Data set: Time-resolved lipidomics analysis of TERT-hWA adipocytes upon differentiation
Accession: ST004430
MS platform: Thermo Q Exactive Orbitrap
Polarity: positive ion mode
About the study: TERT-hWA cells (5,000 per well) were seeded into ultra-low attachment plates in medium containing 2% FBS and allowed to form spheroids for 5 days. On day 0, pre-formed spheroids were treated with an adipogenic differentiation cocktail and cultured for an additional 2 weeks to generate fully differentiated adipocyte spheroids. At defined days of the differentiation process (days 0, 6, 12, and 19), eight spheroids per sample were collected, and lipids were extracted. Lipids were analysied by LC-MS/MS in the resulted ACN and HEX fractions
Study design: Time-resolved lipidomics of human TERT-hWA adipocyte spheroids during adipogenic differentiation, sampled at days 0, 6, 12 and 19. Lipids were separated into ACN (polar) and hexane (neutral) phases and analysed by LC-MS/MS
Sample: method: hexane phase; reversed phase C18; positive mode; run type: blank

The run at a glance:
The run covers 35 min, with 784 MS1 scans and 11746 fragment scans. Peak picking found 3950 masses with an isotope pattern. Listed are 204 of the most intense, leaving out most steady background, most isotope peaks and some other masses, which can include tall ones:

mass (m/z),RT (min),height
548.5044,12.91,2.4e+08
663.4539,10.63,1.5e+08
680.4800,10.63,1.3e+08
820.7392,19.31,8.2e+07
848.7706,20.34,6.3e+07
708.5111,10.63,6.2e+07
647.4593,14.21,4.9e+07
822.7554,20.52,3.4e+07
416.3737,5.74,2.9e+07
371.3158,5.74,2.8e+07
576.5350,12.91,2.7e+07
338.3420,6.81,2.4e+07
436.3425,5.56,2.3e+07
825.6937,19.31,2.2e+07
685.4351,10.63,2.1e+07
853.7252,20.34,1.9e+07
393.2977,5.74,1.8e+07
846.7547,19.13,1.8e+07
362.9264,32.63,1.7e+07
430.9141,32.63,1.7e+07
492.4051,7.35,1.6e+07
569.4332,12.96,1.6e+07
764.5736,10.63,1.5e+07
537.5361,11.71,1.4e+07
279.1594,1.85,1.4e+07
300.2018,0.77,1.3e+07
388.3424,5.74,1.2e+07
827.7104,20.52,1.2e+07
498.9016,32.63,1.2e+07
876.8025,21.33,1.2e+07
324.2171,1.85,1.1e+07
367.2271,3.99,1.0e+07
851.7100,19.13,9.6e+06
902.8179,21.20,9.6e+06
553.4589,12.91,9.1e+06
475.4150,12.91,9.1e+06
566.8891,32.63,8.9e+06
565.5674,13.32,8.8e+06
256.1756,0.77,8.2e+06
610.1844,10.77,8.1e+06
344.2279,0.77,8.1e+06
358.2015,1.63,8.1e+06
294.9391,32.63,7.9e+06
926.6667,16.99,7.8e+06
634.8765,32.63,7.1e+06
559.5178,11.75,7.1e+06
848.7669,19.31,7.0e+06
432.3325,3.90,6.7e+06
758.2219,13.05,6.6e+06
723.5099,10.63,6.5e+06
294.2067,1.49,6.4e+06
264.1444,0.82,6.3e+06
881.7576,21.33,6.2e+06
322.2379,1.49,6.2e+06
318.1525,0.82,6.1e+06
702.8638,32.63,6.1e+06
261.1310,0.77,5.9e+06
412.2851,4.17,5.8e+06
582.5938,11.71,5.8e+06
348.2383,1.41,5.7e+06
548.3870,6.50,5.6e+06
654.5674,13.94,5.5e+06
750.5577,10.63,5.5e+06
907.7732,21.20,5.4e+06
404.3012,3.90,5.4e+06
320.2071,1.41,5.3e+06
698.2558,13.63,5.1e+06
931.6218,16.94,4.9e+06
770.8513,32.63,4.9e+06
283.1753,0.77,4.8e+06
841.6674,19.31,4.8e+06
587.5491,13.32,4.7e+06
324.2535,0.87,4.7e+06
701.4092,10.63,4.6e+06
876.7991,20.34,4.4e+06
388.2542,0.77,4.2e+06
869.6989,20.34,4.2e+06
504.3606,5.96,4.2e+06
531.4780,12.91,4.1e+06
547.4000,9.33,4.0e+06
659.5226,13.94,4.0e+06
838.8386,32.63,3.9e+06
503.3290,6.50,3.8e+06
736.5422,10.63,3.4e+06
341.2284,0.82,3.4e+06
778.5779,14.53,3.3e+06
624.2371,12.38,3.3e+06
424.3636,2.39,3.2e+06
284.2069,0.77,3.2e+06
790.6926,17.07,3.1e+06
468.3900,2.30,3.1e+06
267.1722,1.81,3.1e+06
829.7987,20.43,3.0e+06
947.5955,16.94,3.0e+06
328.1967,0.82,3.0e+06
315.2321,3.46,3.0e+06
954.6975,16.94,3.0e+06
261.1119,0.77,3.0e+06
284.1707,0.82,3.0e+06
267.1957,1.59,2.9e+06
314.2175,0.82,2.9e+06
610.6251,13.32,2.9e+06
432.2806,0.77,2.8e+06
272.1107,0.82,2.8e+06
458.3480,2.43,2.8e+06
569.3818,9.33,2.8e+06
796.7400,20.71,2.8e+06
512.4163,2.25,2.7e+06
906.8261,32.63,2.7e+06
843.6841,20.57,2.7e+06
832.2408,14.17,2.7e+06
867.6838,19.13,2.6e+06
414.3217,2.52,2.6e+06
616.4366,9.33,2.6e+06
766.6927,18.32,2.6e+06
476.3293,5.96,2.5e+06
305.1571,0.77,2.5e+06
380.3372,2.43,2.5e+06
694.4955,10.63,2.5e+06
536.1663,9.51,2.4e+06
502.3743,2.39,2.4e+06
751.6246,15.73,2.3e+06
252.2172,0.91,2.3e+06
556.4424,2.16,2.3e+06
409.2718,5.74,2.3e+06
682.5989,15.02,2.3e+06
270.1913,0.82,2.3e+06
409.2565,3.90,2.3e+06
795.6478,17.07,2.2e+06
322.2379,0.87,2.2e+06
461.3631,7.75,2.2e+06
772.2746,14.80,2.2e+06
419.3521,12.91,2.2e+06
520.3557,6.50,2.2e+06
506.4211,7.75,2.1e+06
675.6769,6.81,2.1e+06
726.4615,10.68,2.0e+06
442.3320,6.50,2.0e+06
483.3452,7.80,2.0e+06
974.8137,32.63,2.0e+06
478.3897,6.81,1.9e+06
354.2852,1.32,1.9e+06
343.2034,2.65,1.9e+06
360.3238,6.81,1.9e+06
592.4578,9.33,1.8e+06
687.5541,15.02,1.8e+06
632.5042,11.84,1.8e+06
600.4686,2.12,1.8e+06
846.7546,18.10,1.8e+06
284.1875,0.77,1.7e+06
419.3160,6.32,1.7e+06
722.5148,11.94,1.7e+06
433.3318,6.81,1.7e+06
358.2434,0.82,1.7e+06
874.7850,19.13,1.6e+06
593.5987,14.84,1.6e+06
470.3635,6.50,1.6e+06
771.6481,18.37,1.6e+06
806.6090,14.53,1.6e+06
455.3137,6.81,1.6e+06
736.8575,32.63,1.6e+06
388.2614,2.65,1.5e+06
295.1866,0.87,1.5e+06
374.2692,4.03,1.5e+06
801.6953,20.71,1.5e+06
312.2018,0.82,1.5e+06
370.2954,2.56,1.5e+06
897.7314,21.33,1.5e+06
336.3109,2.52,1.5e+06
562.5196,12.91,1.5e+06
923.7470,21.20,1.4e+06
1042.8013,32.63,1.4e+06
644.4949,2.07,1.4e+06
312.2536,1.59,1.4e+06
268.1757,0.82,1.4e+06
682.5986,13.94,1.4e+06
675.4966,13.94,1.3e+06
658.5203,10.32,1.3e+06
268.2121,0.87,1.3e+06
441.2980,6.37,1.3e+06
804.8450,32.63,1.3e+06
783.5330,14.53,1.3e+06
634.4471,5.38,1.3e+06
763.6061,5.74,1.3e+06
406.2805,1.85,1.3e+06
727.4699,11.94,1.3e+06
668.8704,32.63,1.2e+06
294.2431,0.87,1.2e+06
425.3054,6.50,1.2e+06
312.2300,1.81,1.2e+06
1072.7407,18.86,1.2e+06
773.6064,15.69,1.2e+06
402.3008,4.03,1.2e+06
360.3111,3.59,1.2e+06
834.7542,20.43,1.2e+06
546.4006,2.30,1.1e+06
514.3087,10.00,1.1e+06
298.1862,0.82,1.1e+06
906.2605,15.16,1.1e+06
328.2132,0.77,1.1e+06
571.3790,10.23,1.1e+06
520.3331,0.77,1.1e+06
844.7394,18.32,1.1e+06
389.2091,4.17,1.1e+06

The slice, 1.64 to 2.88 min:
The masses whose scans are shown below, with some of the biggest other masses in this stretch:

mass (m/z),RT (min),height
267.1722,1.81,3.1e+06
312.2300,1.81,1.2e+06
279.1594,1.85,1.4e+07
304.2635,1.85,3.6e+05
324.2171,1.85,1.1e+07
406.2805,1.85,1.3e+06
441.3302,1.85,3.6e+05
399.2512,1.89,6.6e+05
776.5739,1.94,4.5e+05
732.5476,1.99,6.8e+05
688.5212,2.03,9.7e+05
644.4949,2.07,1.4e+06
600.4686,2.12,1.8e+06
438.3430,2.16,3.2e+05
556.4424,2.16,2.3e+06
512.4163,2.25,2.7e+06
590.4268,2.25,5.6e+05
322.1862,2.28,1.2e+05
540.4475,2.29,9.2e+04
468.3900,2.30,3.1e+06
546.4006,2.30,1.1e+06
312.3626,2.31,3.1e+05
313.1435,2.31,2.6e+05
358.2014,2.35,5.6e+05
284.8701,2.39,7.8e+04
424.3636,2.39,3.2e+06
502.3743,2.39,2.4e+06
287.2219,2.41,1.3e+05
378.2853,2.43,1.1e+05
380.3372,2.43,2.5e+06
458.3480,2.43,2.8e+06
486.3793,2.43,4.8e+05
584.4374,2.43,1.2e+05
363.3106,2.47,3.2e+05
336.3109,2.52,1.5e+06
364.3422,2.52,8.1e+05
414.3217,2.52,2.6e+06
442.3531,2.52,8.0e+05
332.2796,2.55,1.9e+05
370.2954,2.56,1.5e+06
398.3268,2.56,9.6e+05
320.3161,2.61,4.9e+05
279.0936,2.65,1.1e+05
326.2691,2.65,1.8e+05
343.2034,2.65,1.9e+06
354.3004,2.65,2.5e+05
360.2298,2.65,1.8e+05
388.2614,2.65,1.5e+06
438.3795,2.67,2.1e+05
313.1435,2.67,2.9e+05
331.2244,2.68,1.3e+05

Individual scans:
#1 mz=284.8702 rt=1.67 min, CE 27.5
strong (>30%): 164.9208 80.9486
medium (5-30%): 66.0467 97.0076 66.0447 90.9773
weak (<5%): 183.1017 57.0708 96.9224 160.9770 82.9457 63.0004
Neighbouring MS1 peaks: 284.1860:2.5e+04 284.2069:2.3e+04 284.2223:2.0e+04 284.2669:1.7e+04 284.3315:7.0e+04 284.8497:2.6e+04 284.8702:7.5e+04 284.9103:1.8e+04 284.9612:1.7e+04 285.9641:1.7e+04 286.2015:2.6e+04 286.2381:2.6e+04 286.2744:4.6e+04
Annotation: Reads as inorganic or metal-containing ion. Estimated probability 0.65. The spectrum may be mixed.

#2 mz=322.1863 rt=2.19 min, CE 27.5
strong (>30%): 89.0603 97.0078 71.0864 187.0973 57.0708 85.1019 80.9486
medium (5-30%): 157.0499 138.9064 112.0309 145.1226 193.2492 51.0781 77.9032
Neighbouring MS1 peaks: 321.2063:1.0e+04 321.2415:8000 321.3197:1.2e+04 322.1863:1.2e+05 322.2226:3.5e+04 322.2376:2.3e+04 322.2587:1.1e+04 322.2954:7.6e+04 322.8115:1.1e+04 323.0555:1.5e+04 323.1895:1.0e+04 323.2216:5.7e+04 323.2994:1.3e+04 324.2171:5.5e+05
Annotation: Ion formula probably C14H28NO7+. This spectrum alone may not be enough to confirm it. Estimated probability 0.82. The spectrum may be mixed.
Peak formulas, by exact mass:
187.0973 C9H15O4+
157.0499 C7H9O4+
145.1226 C8H17O2+
89.0603 C4H9O2+
85.1019 C6H13+
71.0864 C5H11+
57.0708 C4H9+

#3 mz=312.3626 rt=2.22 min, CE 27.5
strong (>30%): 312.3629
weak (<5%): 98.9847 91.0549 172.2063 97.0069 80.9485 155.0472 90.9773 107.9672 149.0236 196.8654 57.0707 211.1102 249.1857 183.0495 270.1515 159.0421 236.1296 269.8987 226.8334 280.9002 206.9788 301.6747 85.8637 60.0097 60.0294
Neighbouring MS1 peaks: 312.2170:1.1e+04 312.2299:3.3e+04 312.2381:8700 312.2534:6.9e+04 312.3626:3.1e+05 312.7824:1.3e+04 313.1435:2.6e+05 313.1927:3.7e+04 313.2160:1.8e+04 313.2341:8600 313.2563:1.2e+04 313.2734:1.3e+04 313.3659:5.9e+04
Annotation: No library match. No confident formula. Low-mass fragments fit 172.2063 C11H26N+, 91.0549 C7H7+. Possible markers: 91.0549 (benzyl or tropylium).

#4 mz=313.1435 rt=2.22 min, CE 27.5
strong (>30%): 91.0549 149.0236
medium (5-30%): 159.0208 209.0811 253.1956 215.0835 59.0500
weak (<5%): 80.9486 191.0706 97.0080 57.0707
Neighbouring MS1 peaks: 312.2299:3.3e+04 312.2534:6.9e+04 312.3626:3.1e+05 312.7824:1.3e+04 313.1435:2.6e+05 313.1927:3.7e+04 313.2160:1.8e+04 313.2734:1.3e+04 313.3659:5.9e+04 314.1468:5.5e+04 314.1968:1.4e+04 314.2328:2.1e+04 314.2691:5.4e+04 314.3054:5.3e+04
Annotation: [M+H]+ of C19H20O4; probably Benzyl butyl phthalate, CCCCOC(=O)c1ccccc1C(=O)OCc1ccccc1 or a near isomer. Estimated probability 0.83.
Peak formulas, by exact mass:
209.0811 C11H13O4+
149.0236 C8H5O3+
91.0549 C7H7+
59.0500 C3H7O+

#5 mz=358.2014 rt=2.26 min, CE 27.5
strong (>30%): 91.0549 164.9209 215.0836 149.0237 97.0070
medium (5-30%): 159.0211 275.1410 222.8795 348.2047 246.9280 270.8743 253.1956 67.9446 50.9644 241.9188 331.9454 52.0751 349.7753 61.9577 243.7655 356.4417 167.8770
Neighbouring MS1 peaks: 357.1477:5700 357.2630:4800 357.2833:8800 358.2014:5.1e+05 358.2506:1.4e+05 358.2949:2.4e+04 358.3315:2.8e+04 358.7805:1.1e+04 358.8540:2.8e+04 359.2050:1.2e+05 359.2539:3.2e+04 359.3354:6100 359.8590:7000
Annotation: The ion is C21H28NO4+. This scan alone may not settle the call. Some main peaks are unassigned, so the spectrum may be mixed.

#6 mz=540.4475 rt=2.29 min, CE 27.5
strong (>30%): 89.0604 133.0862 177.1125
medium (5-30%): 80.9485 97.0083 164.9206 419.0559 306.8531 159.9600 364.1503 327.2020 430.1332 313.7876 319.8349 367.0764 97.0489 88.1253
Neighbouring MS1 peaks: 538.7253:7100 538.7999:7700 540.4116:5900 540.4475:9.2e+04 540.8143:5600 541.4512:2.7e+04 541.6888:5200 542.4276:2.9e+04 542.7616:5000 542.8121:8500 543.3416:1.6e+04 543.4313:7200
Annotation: Ion formula probably C28H62NO8+. Estimated probability 0.51.
Peak formulas, by exact mass:
327.2020 C14H31O8+
Candidates for C28H58O8 [M+NH4]+, with the chance of each:
CCCCCCCCCCCCCCOCCOCCOCCOCCOCCOCCOCCO: 0.34
something else: 0.66

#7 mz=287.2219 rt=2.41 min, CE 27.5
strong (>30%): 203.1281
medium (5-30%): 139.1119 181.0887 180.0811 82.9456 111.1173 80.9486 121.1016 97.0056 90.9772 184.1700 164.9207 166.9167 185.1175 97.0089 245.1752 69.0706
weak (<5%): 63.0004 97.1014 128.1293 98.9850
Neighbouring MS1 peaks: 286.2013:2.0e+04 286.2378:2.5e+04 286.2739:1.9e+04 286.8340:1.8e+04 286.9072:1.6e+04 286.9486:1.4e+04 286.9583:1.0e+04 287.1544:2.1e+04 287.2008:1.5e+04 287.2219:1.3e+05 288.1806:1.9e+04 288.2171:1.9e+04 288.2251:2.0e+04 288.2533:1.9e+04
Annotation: Likely formula C16H30O4 ([M+H]+, ion C16H31O4+). Estimated probability 0.96.
Peak formulas, by exact mass:
245.1752 C13H25O4+
203.1281 C10H19O4+
185.1175 C10H17O3+
139.1119 C9H15O+
121.1016 C9H13+
111.1173 C8H15+
69.0706 C5H9+

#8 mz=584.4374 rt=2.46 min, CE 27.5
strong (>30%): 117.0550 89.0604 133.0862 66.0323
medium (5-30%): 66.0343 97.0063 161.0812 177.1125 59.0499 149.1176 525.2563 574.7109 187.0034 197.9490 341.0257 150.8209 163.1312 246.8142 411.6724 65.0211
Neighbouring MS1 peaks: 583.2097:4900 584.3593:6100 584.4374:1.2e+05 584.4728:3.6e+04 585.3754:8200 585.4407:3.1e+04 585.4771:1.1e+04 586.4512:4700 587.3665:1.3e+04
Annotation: The ion is C29H62NO10+. Estimated probability 1.00.
Peak formulas, by exact mass:
177.1125 C8H17O4+
161.0812 C7H13O4+
149.1176 C7H17O3+
133.0862 C6H13O3+
117.0550 C5H9O3+
89.0604 C4H9O2+
59.0499 C3H7O+

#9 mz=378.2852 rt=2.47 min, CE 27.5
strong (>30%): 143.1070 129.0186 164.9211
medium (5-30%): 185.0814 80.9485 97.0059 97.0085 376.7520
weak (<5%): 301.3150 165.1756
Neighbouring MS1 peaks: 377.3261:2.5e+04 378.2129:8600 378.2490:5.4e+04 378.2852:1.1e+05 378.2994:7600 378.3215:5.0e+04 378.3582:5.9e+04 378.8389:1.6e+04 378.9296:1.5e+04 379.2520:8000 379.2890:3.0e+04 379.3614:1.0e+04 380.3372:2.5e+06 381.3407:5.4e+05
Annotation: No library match. No confident formula. Low-mass fragments fit 143.1070 C8H15O2+, 129.0186 C5H5O4+. The spectrum may be mixed.

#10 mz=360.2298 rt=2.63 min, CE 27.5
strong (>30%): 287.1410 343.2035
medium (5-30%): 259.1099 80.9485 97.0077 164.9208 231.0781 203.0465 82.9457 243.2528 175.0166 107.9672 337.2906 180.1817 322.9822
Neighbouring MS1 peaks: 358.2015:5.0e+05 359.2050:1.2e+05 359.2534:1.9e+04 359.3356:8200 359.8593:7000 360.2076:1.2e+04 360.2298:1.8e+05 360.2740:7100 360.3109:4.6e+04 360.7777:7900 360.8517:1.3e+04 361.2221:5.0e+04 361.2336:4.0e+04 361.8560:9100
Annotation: Ion formula probably C18H35NO4P+. Estimated probability 0.83.
Peak formulas, by exact mass:
343.2035 C18H32O4P+
287.1410 C14H24O4P+
259.1099 C12H20O4P+
231.0781 C10H16O4P+
203.0465 C8H12O4P+
175.0166 C6H8O4P+

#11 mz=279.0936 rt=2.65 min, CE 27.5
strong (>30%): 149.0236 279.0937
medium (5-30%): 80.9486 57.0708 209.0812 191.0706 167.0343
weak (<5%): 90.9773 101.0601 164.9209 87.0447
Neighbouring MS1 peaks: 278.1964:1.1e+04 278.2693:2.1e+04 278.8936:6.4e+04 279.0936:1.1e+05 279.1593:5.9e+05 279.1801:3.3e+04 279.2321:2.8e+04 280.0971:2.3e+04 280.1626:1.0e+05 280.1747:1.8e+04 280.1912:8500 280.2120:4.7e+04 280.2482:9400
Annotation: Ion formula probably C18H16OP+. Some main peaks are unassigned, so the spectrum may be mixed. The spectrum may be mixed.

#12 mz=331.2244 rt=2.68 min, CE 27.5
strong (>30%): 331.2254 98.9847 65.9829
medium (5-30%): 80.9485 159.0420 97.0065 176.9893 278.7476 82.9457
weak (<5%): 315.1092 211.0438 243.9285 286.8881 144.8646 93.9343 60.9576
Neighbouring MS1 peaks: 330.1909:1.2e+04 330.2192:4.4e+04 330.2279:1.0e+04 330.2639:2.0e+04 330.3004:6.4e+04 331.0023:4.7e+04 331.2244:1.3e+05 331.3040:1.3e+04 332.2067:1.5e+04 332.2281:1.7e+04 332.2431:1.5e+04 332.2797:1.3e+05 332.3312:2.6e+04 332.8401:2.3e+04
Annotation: Likely formula C19H32O3 ([M+Na]+, ion C19H32NaO3+). This ion alone may not settle the call. Estimated probability 0.81.
Peak formulas, by exact mass:
331.2254 C19H32NaO3+ precursor
159.0420 C8H8NaO2+

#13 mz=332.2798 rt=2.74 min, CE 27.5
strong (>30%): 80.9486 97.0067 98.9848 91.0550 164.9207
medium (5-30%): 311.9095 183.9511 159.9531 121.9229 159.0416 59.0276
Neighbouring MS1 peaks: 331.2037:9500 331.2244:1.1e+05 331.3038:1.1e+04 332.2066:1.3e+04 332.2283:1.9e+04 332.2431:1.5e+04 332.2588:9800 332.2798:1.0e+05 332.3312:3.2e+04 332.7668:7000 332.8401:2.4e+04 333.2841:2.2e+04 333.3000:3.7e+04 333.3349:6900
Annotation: Ion formula probably C18H38NO4+. This scan alone may not settle the call. Some main peaks are unassigned, so the spectrum may be mixed. The spectrum may be mixed.

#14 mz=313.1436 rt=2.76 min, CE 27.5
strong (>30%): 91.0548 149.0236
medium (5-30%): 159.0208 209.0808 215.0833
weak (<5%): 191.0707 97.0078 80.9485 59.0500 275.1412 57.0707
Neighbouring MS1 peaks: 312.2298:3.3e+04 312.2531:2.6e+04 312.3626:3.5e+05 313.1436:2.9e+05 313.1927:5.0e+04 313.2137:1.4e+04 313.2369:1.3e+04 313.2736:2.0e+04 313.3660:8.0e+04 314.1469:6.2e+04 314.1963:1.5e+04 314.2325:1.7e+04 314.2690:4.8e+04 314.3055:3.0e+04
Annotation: [M+H]+ of C19H20O4; probably Benzyl butyl phthalate, CCCCOC(=O)c1ccccc1C(=O)OCc1ccccc1 or a near isomer. Estimated probability 0.83.
Peak formulas, by exact mass:
209.0808 C11H13O4+
191.0707 C11H11O3+
149.0236 C8H5O3+
91.0548 C7H7+

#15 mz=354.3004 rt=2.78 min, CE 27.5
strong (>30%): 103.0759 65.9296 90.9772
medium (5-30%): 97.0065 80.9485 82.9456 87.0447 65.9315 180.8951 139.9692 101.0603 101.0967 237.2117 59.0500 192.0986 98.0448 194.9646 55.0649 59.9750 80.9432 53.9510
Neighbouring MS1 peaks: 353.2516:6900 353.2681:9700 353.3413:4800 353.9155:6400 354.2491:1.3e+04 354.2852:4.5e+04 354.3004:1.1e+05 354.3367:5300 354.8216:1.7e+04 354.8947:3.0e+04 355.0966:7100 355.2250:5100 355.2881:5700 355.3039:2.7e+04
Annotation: Ion formula probably C21H40NO3+. Some main peaks are unassigned, so the spectrum may be mixed.

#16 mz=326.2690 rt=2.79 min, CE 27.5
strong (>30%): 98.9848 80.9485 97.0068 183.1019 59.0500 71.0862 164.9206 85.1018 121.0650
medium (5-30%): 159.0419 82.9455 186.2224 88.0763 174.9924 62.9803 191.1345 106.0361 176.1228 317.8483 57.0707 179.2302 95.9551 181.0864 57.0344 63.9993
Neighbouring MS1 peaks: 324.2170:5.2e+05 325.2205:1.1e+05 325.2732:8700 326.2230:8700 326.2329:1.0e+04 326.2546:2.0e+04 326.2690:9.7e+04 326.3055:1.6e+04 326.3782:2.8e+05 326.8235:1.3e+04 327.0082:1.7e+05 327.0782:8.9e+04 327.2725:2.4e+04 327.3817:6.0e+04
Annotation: The ion is C19H36NO3+. The spectrum may be mixed.

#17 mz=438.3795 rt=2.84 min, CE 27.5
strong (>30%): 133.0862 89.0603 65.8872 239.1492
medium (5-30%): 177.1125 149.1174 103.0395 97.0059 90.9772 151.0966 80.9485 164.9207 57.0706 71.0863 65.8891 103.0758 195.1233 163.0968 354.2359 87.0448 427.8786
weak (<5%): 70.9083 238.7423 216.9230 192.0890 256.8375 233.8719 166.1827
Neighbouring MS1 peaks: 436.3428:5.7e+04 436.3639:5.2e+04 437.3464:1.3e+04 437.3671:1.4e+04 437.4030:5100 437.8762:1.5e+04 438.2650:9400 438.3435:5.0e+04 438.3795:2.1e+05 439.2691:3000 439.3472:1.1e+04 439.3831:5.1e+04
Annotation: Likely formula C23H48O6 ([M+NH4]+, ion C23H52NO6+). Estimated probability 0.90.
Peak formulas, by exact mass:
239.1492 C10H23O6+
195.1233 C8H19O5+
163.0968 C7H15O4+
151.0966 C6H15O4+
149.1174 C7H17O3+
103.0758 C5H11O2+
103.0395 C4H7O3+
87.0448 C4H7O2+
71.0863 C5H11+
57.0706 C4H9+
Candidates for C23H48O6 [M+NH4]+, with the chance of each:
2-[2-[2-[2-(2-tridecoxyethoxy)ethoxy]ethoxy]ethoxy]ethanol, CCCCCCCCCCCCCOCCOCCOCCOCCOCCO: 0.31
CCCCCCCCCCCC(C)OCCOCCOCCOCCOCCO (in silico): 0.05
something else: 0.64

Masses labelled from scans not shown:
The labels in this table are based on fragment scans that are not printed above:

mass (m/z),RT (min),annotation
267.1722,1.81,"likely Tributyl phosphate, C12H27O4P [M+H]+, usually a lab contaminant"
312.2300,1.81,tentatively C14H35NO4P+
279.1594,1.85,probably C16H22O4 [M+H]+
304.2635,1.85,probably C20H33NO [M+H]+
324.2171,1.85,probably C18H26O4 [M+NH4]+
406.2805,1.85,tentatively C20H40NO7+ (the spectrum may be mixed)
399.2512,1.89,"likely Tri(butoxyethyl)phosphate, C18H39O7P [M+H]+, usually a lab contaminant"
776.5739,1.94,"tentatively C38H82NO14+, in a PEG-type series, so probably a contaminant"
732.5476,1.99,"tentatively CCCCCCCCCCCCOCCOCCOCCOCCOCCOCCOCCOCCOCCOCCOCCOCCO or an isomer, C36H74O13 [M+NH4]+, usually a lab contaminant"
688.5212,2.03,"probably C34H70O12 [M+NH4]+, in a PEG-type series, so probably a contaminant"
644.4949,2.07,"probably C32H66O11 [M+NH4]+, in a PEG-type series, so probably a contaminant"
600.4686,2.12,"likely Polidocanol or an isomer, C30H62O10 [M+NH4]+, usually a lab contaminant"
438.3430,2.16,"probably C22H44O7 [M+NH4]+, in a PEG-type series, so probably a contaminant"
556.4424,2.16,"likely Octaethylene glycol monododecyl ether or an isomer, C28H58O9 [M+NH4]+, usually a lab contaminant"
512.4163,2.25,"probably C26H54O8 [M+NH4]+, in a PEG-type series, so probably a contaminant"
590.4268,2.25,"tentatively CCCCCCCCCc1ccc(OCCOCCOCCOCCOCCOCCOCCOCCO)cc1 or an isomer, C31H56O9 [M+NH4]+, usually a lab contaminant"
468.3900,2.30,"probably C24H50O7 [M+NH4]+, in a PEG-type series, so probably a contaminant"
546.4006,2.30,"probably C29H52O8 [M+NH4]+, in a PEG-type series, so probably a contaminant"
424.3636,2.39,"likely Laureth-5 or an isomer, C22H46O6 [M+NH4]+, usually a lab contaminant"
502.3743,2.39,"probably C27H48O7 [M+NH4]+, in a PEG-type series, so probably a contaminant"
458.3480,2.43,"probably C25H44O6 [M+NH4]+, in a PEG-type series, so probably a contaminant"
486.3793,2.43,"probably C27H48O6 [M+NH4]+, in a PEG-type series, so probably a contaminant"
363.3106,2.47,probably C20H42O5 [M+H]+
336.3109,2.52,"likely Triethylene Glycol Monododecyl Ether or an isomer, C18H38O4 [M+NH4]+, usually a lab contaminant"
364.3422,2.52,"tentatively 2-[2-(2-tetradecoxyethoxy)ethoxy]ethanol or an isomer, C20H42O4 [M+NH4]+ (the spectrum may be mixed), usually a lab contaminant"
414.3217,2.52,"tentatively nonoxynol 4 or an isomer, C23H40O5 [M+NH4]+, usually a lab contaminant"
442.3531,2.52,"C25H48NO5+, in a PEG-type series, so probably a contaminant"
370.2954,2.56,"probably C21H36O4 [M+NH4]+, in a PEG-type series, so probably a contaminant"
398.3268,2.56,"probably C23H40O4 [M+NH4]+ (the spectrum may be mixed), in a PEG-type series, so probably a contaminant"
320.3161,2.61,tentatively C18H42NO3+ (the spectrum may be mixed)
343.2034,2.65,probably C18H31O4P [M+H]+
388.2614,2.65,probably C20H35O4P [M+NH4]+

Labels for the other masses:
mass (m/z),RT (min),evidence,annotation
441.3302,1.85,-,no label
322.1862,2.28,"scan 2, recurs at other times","tentatively C14H28NO7+ (the spectrum may be mixed) (perhaps background, or a peak's tail)"
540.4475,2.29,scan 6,tentatively C28H62NO8+
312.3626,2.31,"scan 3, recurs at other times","no label (perhaps background, or a peak's tail)"
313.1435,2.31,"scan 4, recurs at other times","likely Benzyl butyl phthalate or an isomer, C19H20O4 [M+H]+, usually a lab contaminant (perhaps background, or a peak's tail)"
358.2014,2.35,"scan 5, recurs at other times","probably C21H28NO4+ (the spectrum may be mixed) (perhaps background, or a peak's tail)"
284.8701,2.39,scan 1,probably an inorganic or metal-containing ion
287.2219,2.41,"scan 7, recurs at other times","probably C16H30O4 [M+H]+ (perhaps background, or a peak's tail)"
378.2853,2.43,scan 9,no label
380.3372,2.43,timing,probably [M+NH4]+ of the molecule that gives 363.3106 (C20H42O5)
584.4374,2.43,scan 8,"C29H62NO10+, in a PEG-type series, so probably a contaminant"
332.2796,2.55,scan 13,tentatively C18H38NO4+ (the spectrum may be mixed)
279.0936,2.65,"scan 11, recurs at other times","tentatively C18H16OP+ (the spectrum may be mixed) (perhaps background, or a peak's tail)"
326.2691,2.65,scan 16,"probably C19H36NO3+ (the spectrum may be mixed), in a PEG-type series, so probably a contaminant"
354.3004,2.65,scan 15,"tentatively C21H40NO3+ (the spectrum may be mixed), in a PEG-type series, so probably a contaminant"
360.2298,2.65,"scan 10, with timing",probably [M+NH4]+ of the molecule that gives 343.2034 (C18H31O4P)
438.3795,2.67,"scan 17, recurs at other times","probably C23H48O6 [M+NH4]+ (perhaps background, or a peak's tail)"
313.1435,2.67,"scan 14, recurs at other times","likely Benzyl butyl phthalate or an isomer, C19H20O4 [M+H]+, usually a lab contaminant (perhaps background, or a peak's tail)"
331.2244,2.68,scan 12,probably C19H32O3 [M+Na]+

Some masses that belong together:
- At 2.47 min, 2 masses probably come from one molecule, C20H42O5: 363.3106 [M+H]+ and 380.3372 [M+NH4]+.
- At 2.65 min, 2 masses probably come from one molecule, C18H31O4P: 343.2034 [M+H]+ and 360.2298 [M+NH4]+.